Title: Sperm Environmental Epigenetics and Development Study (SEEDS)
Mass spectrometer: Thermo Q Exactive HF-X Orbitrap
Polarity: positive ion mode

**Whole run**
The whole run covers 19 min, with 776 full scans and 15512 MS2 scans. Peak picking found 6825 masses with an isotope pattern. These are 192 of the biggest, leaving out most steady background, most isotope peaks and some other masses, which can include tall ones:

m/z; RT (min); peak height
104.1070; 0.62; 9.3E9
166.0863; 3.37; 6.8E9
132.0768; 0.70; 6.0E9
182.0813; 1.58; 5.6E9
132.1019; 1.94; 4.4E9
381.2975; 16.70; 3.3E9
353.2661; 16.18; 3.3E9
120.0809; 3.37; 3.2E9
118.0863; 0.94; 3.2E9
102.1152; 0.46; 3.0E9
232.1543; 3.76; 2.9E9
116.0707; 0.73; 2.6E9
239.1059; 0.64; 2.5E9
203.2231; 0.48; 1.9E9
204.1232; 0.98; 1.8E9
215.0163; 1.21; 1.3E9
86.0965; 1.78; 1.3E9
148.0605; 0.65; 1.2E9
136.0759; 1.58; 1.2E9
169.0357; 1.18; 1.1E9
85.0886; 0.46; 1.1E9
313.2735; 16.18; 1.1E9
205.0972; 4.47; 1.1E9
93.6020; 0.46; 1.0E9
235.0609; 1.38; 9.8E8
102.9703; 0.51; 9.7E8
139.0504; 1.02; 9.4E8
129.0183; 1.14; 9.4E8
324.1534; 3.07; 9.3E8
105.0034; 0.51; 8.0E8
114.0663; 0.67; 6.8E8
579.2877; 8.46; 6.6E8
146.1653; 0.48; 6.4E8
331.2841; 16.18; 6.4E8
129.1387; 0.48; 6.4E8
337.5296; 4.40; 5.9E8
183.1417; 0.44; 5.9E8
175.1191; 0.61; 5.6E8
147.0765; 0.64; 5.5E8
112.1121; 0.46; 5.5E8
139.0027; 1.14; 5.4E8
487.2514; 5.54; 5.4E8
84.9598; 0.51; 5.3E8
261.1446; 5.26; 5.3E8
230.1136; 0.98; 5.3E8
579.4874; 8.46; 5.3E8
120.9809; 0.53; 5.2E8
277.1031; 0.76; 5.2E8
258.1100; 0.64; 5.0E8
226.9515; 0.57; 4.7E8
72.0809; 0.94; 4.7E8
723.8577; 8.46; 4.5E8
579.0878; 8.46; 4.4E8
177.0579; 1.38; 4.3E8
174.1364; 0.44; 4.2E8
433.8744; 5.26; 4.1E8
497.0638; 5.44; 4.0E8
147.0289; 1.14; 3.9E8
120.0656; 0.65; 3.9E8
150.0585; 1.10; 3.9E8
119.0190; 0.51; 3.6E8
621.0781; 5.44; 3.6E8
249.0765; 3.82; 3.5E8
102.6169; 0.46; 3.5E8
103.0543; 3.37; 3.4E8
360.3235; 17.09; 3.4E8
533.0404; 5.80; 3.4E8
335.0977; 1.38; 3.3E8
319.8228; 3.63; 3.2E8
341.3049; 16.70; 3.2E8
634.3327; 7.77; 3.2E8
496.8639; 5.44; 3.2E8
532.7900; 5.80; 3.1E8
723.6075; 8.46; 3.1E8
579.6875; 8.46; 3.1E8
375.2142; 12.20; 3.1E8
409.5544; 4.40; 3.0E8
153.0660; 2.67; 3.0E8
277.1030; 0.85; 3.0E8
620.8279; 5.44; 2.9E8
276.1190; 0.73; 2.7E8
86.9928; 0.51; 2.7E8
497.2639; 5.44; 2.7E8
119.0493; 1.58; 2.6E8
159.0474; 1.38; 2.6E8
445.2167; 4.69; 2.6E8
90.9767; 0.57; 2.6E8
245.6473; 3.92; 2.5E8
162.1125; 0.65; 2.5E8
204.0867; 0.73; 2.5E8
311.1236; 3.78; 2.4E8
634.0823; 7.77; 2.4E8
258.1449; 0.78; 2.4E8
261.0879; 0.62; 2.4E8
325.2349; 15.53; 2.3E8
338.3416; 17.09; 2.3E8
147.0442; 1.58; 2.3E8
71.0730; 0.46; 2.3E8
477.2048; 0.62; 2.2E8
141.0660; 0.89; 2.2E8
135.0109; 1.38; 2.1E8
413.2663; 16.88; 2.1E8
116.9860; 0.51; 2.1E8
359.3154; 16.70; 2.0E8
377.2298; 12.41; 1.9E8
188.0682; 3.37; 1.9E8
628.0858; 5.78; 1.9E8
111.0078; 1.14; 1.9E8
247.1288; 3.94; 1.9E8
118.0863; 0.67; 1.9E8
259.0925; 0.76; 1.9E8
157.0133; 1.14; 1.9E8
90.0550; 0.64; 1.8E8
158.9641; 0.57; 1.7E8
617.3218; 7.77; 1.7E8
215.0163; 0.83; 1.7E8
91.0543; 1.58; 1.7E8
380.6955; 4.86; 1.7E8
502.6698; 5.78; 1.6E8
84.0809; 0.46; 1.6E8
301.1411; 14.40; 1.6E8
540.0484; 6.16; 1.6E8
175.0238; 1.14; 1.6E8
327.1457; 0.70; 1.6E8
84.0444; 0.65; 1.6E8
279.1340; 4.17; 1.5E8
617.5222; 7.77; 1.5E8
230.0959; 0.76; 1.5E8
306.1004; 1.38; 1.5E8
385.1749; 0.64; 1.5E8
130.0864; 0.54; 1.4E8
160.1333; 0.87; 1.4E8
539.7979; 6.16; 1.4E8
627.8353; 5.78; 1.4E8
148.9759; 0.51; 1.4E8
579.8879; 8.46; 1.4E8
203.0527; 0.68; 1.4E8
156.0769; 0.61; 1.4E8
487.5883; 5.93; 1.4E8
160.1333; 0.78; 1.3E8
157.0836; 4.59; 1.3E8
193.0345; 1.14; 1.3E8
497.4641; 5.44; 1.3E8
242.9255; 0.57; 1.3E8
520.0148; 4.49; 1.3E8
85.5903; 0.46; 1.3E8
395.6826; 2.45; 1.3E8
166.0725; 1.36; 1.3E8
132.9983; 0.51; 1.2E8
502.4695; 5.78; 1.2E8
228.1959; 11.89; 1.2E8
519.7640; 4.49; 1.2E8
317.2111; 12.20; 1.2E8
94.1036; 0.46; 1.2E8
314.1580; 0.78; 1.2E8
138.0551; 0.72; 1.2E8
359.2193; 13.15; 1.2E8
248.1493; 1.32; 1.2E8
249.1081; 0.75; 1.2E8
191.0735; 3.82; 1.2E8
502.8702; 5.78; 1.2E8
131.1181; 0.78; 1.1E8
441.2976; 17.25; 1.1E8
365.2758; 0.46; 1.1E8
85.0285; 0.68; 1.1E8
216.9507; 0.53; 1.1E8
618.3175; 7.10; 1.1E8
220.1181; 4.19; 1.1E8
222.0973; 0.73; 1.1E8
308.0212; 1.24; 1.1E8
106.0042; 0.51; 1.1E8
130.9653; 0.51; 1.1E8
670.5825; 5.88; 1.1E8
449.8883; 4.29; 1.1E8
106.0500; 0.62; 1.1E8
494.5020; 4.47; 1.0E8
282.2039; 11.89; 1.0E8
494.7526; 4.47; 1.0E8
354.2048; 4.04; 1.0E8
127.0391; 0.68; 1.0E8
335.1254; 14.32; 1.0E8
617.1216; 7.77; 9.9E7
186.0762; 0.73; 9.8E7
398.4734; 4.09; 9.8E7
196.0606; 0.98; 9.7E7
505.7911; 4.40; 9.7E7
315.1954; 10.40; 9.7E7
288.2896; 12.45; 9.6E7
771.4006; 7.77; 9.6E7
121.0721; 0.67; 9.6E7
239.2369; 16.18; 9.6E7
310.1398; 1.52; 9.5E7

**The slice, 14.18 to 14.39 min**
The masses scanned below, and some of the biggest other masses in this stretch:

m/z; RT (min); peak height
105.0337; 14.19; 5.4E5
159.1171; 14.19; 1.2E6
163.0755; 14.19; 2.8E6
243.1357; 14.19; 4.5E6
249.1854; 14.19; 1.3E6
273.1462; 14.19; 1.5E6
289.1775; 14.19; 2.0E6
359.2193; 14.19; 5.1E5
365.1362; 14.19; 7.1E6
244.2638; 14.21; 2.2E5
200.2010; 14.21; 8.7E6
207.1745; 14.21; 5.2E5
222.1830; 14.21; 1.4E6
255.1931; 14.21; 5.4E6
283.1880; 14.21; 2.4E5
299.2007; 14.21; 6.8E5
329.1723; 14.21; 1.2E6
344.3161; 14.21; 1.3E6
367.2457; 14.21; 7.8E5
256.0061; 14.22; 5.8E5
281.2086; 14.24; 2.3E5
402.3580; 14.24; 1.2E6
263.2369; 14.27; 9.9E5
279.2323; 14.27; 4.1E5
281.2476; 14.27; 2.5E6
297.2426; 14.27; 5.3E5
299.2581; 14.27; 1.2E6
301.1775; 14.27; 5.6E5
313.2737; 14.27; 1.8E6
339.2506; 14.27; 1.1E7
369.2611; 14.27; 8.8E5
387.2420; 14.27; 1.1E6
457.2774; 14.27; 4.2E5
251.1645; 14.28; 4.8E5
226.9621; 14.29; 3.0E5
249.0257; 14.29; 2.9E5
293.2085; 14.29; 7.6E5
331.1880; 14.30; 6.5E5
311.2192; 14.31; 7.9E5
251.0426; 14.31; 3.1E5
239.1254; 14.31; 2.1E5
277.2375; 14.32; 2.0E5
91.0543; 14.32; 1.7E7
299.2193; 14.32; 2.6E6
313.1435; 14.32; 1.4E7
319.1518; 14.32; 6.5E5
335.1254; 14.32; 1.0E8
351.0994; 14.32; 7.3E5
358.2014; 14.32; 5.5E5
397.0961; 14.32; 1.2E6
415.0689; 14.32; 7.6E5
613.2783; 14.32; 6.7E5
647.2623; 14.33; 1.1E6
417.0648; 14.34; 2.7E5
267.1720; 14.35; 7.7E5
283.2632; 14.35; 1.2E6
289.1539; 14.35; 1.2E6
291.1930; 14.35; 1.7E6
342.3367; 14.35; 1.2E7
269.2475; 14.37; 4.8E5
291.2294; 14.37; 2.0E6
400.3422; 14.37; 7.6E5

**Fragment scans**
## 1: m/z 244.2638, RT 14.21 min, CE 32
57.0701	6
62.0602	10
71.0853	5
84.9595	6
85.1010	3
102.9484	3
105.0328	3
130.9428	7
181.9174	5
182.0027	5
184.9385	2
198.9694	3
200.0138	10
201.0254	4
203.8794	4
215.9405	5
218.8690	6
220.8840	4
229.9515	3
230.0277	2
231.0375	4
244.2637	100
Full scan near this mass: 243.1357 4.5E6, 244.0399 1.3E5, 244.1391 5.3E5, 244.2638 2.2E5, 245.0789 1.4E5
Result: C15H34NO+; most likely C15H33NO as [M+H]+. No structure assigned. The spectrum may be mixed.

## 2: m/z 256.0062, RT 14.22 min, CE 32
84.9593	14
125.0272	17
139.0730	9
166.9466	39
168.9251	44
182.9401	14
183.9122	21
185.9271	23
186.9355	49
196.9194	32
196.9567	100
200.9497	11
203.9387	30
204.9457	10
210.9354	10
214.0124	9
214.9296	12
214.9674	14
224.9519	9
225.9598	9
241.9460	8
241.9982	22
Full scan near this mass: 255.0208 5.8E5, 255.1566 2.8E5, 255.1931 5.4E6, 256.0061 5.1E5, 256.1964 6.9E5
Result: Reads as inorganic or metal-containing ion. Confidence 0.80. The spectrum may be mixed.

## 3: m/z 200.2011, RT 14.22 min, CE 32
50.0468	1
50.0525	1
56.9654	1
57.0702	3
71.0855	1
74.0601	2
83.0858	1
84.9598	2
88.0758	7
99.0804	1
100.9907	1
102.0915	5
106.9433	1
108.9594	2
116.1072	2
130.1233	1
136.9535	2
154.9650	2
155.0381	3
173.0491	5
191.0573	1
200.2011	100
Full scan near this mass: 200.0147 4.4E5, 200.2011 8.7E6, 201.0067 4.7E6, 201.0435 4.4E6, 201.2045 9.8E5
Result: C12H26NO+; most likely C12H25NO as [M+H]+. No structure assigned. Confidence 1.00.
Peak formulas, by exact mass:
57.0702: C4H9+
71.0855: C5H11+
74.0601: C3H8NO+
83.0858: C6H11+
88.0758: C4H10NO+
99.0804: C6H11O+
102.0915: C5H12NO+ loss of C7H14
116.1072: C6H14NO+ loss of C6H12
130.1233: C7H16NO+ loss of C5H10
200.2011: precursor
Candidates for C12H25NO [M+H]+, with the chance of each:
Dodecanamide, CCCCCCCCCCCC(N)=O, p=0.44
none of these, p=0.56

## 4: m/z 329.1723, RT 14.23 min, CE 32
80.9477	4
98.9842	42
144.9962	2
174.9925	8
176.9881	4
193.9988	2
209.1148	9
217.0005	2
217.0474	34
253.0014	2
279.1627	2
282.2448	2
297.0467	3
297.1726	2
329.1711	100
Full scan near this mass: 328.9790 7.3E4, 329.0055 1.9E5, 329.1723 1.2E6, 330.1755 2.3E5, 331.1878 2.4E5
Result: Formula candidates: C13H30O7P+ 0.27; C18H26NaO4+ 0.10.

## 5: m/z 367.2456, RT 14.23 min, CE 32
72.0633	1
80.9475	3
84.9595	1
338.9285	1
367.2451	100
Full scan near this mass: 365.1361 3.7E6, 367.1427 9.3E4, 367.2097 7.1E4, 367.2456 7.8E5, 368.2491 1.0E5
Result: Composition C19H36NaO5+; not identified further. This ion alone may not settle the call.

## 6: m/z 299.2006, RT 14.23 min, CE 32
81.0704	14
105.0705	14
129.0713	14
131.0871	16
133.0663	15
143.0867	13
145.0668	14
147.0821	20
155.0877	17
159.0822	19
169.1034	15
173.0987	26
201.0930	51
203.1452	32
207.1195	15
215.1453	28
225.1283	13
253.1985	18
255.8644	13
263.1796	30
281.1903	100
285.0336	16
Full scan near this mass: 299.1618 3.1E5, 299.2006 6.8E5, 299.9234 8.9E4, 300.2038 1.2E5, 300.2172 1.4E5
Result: Mass differences fit H2O to 281.1903, 2 H2O to 263.1796. Fragments with one fitting formula: 105.0705 C8H9+, 81.0704 C6H9+.

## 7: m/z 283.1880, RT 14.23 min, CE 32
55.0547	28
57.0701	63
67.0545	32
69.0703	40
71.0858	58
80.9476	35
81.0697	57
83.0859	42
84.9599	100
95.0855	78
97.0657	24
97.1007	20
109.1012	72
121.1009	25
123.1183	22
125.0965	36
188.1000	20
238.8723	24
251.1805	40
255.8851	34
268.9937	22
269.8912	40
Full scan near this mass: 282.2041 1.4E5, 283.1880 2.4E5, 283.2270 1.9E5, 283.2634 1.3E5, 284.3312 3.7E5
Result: Fragments with one fitting formula: 83.0859 C6H11+, 81.0697 C6H9+, 71.0858 C5H11+, 69.0703 C5H9+, 67.0545 C5H7+, 57.0701 C4H9+, 55.0547 C4H7+. The spectrum may be mixed.

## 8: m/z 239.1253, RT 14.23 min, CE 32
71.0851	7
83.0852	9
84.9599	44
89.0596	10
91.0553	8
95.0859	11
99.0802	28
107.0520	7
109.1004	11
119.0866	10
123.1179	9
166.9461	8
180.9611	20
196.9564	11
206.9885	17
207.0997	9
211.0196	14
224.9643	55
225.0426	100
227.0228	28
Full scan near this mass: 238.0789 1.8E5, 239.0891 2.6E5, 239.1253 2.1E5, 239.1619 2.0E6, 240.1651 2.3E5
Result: Reads as metal adduct ion. Confidence 0.93. The spectrum may be mixed.

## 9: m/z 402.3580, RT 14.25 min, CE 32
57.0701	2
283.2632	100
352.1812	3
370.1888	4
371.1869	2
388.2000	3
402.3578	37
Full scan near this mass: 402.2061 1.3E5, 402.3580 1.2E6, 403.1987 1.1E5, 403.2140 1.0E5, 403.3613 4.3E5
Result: Composition C23H48NO4+; not identified further. Confidence 0.99.
Peak formulas, by exact mass:
283.2632: C18H35O2+
402.3578: precursor
Candidates for C23H48NO4 [M]+, with the chance of each:
2-hexadecanoyloxyethyl-bis(2-hydroxyethyl)-methylazanium, CCCCCCCCCCCCCCCC(=O)OCC[N+](C)(CCO)CCO, p=0.37
none of these, p=0.63

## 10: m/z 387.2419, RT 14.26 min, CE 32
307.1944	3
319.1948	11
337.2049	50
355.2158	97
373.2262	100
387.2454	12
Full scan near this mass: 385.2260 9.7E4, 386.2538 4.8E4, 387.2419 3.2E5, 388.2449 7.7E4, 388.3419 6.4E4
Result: Mass differences fit CH4O to 355.2158. Formula candidates: C22H37NaO2P+ 0.11.

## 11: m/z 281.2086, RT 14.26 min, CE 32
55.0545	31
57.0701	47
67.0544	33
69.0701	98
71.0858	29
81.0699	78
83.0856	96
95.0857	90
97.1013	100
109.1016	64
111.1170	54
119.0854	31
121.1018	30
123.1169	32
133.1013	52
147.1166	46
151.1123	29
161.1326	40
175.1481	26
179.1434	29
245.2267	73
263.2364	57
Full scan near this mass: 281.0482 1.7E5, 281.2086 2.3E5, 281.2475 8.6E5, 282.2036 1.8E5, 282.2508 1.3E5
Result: Ion formula probably C17H29O3+. Confidence 0.80. The spectrum may be mixed.
Peak formulas, by exact mass:
55.0545: C4H7+
57.0701: C4H9+
67.0544: C5H7+
69.0701: C5H9+
71.0858: C5H11+
81.0699: C6H9+
83.0856: C6H11+
95.0857: C7H11+
97.1013: C7H13+
109.1016: C8H13+
111.1170: C8H15+
119.0854: C9H11+
121.1018: C9H13+
123.1169: C9H15+
133.1013: C10H13+
147.1166: C11H15+
151.1123: C10H15O+
161.1326: C12H17+
175.1481: C13H19+
179.1434: C12H19O+

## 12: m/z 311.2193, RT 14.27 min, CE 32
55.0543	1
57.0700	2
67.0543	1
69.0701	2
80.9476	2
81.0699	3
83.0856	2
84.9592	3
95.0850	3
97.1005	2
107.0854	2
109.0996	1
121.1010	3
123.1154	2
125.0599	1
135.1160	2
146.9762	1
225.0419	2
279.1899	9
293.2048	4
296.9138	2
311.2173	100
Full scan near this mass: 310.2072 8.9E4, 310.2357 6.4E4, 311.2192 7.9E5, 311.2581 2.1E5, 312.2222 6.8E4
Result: Fragments with one fitting formula: 107.0854 C8H11+, 83.0856 C6H11+, 81.0699 C6H9+, 69.0701 C5H9+, 67.0543 C5H7+, 57.0700 C4H9+, 55.0543 C4H7+.

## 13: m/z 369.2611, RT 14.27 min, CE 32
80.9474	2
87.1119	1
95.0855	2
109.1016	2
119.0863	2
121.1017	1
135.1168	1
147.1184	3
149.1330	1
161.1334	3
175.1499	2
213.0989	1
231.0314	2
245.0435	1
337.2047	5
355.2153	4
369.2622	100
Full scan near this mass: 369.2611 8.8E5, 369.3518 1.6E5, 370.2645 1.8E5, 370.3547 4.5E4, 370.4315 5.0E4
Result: Fragments with one fitting formula: 149.1330 C11H17+, 135.1168 C10H15+, 121.1017 C9H13+, 109.1016 C8H13+, 95.0855 C7H11+.

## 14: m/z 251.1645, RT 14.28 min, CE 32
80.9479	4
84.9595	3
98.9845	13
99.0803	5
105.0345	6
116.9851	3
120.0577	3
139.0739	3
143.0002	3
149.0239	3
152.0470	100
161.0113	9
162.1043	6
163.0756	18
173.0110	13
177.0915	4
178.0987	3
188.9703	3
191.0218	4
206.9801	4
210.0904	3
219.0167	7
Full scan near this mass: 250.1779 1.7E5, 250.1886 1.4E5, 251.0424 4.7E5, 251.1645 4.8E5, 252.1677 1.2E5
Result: Ion formula probably C15H23O3+. Confidence 0.52. The spectrum may be mixed.
Peak formulas, by exact mass:
99.0803: C6H11O+
105.0345: C7H5O+
152.0470: C8H8O3+•
163.0756: C10H11O2+ loss of C5H12O
177.0915: C11H13O2+ loss of C4H10O

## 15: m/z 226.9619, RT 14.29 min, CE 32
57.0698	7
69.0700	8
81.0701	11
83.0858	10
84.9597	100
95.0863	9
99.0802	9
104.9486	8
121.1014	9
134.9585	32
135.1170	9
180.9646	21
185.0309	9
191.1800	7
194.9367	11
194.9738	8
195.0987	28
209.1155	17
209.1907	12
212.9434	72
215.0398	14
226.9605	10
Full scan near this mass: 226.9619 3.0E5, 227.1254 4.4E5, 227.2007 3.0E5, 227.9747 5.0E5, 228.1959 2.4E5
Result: Unassigned. The spectrum may be mixed.

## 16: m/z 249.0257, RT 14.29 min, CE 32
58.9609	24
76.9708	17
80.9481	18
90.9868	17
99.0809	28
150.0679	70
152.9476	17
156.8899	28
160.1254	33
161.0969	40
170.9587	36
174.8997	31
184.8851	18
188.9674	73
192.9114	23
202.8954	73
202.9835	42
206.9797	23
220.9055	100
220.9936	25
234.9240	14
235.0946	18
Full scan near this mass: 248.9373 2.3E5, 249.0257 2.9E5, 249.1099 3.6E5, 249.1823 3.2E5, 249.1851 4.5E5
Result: Reads as inorganic or metal-containing ion. Confidence 0.80. The spectrum may be mixed.

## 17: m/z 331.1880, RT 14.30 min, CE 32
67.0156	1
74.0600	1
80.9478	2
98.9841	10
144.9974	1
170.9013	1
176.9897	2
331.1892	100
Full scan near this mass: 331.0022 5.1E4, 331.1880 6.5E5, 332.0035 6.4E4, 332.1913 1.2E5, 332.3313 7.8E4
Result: Composition C18H28NaO4+; not identified further. A better scan would help confirm this. Confidence 0.93.
Peak formulas, by exact mass:
67.0156: C2H4NaO+
331.1892: precursor

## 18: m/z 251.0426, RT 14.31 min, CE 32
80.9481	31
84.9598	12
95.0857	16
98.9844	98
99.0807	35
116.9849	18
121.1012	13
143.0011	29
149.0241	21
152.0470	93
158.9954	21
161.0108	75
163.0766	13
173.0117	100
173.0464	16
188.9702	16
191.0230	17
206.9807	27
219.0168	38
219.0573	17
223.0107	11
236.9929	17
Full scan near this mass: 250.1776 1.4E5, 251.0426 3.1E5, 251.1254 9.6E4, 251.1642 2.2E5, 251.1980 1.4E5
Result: Mass differences fit CH4O to 219.0168. Fragments with one fitting formula: 99.0807 C6H11O+. Formula candidates: C8H12ClN2O5+ 0.11. The spectrum may be mixed.

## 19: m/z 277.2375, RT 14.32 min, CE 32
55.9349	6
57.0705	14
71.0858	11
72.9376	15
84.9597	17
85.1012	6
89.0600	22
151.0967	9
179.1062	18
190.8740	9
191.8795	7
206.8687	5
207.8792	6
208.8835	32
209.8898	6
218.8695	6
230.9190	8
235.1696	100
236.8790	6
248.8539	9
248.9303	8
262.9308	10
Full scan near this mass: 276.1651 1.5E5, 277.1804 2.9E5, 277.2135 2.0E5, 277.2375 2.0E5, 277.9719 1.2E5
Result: Fragments with one fitting formula: 151.0967 C6H15O4+, 89.0600 C4H9O2+, 85.1012 C6H13+, 71.0858 C5H11+. Often a marker: 89.0600 (polyethylene glycol unit); isomers are possible. The spectrum may be mixed.

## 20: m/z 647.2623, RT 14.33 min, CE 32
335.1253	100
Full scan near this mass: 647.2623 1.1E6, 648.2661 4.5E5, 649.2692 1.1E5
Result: Ion formula probably C38H40NaO8+. A better scan would help confirm this. Confidence 0.74.
Peak formulas, by exact mass:
335.1253: C19H20NaO4+

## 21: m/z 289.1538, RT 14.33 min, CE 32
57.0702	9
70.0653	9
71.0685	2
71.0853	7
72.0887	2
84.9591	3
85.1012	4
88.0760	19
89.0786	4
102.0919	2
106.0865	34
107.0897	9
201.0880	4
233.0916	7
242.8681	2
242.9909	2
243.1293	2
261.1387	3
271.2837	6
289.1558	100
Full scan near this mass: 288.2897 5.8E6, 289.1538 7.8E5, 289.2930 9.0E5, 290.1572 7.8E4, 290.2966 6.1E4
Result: Fragments with one fitting formula: 106.0865 C4H12NO2+, 102.0919 C5H12NO+, 88.0760 C4H10NO+, 85.1012 C6H13+, 71.0853 C5H11+, 70.0653 C4H8N+, 57.0702 C4H9+. Often a marker: 70.0653 (proline immonium); isomers are possible. The spectrum may be mixed.

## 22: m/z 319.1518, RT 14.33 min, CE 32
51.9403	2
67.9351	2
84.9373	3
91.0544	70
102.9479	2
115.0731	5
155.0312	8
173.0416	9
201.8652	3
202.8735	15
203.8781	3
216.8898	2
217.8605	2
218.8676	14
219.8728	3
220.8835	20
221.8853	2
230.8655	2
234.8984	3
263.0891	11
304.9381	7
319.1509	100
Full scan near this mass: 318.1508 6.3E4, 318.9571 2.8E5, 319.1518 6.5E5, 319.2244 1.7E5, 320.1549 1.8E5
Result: Mass differences fit C4H8 to 263.0891. Fragments with one fitting formula: 91.0544 C7H7+. Often a marker: 91.0544 (benzyl or tropylium); isomers are possible.

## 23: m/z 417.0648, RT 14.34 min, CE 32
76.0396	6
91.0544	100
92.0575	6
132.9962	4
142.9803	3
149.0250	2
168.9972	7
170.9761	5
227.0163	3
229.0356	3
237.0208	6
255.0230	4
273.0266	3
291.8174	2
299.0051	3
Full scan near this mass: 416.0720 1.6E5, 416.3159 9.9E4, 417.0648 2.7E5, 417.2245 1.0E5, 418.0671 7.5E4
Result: Fragments with one fitting formula: 91.0544 C7H7+, 76.0396 C2H6NO2+. Often a marker: 91.0544 (benzyl or tropylium); isomers are possible.

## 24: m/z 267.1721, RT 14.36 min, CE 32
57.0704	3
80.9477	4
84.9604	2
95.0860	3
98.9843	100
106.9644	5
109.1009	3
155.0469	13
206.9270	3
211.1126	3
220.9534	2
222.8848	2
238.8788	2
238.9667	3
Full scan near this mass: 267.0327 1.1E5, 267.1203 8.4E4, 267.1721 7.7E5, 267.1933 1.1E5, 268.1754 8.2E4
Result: Likely Tributyl phosphate, CCCCOP(=O)(OCCCC)OCCCC (C12H27O4P, [M+H]+). Confidence 0.89. Class: Organic phosphoric acids and derivatives.
Peak formulas, by exact mass:
98.9843: H4O4P+
155.0469: C4H12O4P+
Candidates for C12H27O4P [M+H]+, with the chance of each:
Tributyl phosphate, CCCCOP(=O)(OCCCC)OCCCC, p=0.89
none of these, p=0.11

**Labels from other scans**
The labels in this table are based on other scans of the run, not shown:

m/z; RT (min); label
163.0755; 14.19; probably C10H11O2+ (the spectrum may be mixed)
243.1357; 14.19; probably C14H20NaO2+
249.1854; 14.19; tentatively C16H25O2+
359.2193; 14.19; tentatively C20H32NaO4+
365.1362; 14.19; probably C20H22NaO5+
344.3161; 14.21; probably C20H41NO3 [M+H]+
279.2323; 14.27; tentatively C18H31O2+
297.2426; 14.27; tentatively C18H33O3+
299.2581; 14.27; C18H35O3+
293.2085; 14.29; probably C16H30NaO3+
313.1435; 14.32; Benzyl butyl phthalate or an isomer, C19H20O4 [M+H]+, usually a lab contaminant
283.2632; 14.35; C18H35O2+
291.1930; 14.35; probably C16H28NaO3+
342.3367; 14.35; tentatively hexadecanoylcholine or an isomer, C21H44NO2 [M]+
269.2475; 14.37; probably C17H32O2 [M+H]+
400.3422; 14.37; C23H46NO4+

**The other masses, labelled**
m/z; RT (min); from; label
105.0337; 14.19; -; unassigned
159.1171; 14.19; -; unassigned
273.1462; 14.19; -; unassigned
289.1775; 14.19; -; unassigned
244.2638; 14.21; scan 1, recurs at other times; probably C15H33NO [M+H]+ (the spectrum may be mixed) (perhaps background, or a peak's tail)
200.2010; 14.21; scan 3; probably C12H25NO [M+H]+
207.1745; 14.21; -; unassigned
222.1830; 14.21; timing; probably [M+Na]+ of the molecule that gives 200.2010 (C12H25NO)
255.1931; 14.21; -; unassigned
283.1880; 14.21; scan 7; unassigned
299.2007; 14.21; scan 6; unassigned
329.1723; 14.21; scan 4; unassigned
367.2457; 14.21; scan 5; probably C19H36NaO5+
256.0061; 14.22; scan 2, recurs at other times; probably an inorganic or metal-containing ion (perhaps background, or a peak's tail)
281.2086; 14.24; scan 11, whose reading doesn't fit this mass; unassigned
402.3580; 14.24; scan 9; C23H48NO4+
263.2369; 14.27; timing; probably [M+H-2H2O]+ of the molecule that gives 299.2581 (C18H34O3)
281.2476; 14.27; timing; probably [M+H-H2O]+ of the molecule that gives 299.2581 (C18H34O3)
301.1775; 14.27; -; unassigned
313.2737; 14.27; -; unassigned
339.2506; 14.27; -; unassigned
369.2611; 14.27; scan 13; unassigned
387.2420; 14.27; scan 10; unassigned
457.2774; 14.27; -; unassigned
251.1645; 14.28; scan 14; tentatively C15H23O3+ (the spectrum may be mixed)
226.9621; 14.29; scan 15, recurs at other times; unassigned (perhaps background, or a peak's tail)
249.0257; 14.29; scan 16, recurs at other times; probably an inorganic or metal-containing ion (perhaps background, or a peak's tail)
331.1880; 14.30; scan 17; probably C18H28NaO4+
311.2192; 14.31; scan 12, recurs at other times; unassigned (perhaps background, or a peak's tail)
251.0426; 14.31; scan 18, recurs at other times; unassigned (perhaps background, or a peak's tail)
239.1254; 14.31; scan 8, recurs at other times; probably a metal adduct ion (perhaps background, or a peak's tail)
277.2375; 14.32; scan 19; unassigned
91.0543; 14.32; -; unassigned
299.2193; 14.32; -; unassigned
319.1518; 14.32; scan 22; unassigned
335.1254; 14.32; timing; probably [M+Na]+ of the molecule that gives 313.1435 (Benzyl butyl phthalate or an isomer), usually a lab contaminant
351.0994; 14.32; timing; probably [M+K]+ of the molecule that gives 313.1435 (Benzyl butyl phthalate or an isomer), usually a lab contaminant
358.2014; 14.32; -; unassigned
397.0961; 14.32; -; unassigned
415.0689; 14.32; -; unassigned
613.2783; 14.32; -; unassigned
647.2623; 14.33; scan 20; tentatively C38H40NaO8+
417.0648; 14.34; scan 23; unassigned
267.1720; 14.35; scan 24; likely Tributyl phosphate, C12H27O4P [M+H]+, usually a lab contaminant
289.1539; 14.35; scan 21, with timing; probably [M+Na]+ of the molecule that gives 267.1720 (likely Tributyl phosphate), usually a lab contaminant
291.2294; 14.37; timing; probably [M+Na]+ of the molecule that gives 269.2475 (C17H32O2)

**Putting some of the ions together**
- At 14.21 min, 2 masses probably come from one molecule, C12H25NO: 200.2010 [M+H]+ and 222.1830 [M+Na]+.
- At 14.27 min, 3 masses probably come from one molecule, C18H34O3: 299.2581 [M+H]+, 281.2476 [M+H-H2O]+ and 263.2369 [M+H-2H2O]+.
- At 14.32 min, 3 masses probably come from one molecule, Benzyl butyl phthalate or an isomer (C19H20O4), usually a lab contaminant: 313.1435 [M+H]+, 335.1254 [M+Na]+ and 351.0994 [M+K]+.
- At 14.35 min, 2 masses probably come from one molecule, likely Tributyl phosphate (C12H27O4P), usually a lab contaminant: 267.1720 [M+H]+ and 289.1539 [M+Na]+.
- At 14.37 min, 2 masses probably come from one molecule, C17H32O2: 269.2475 [M+H]+ and 291.2294 [M+Na]+.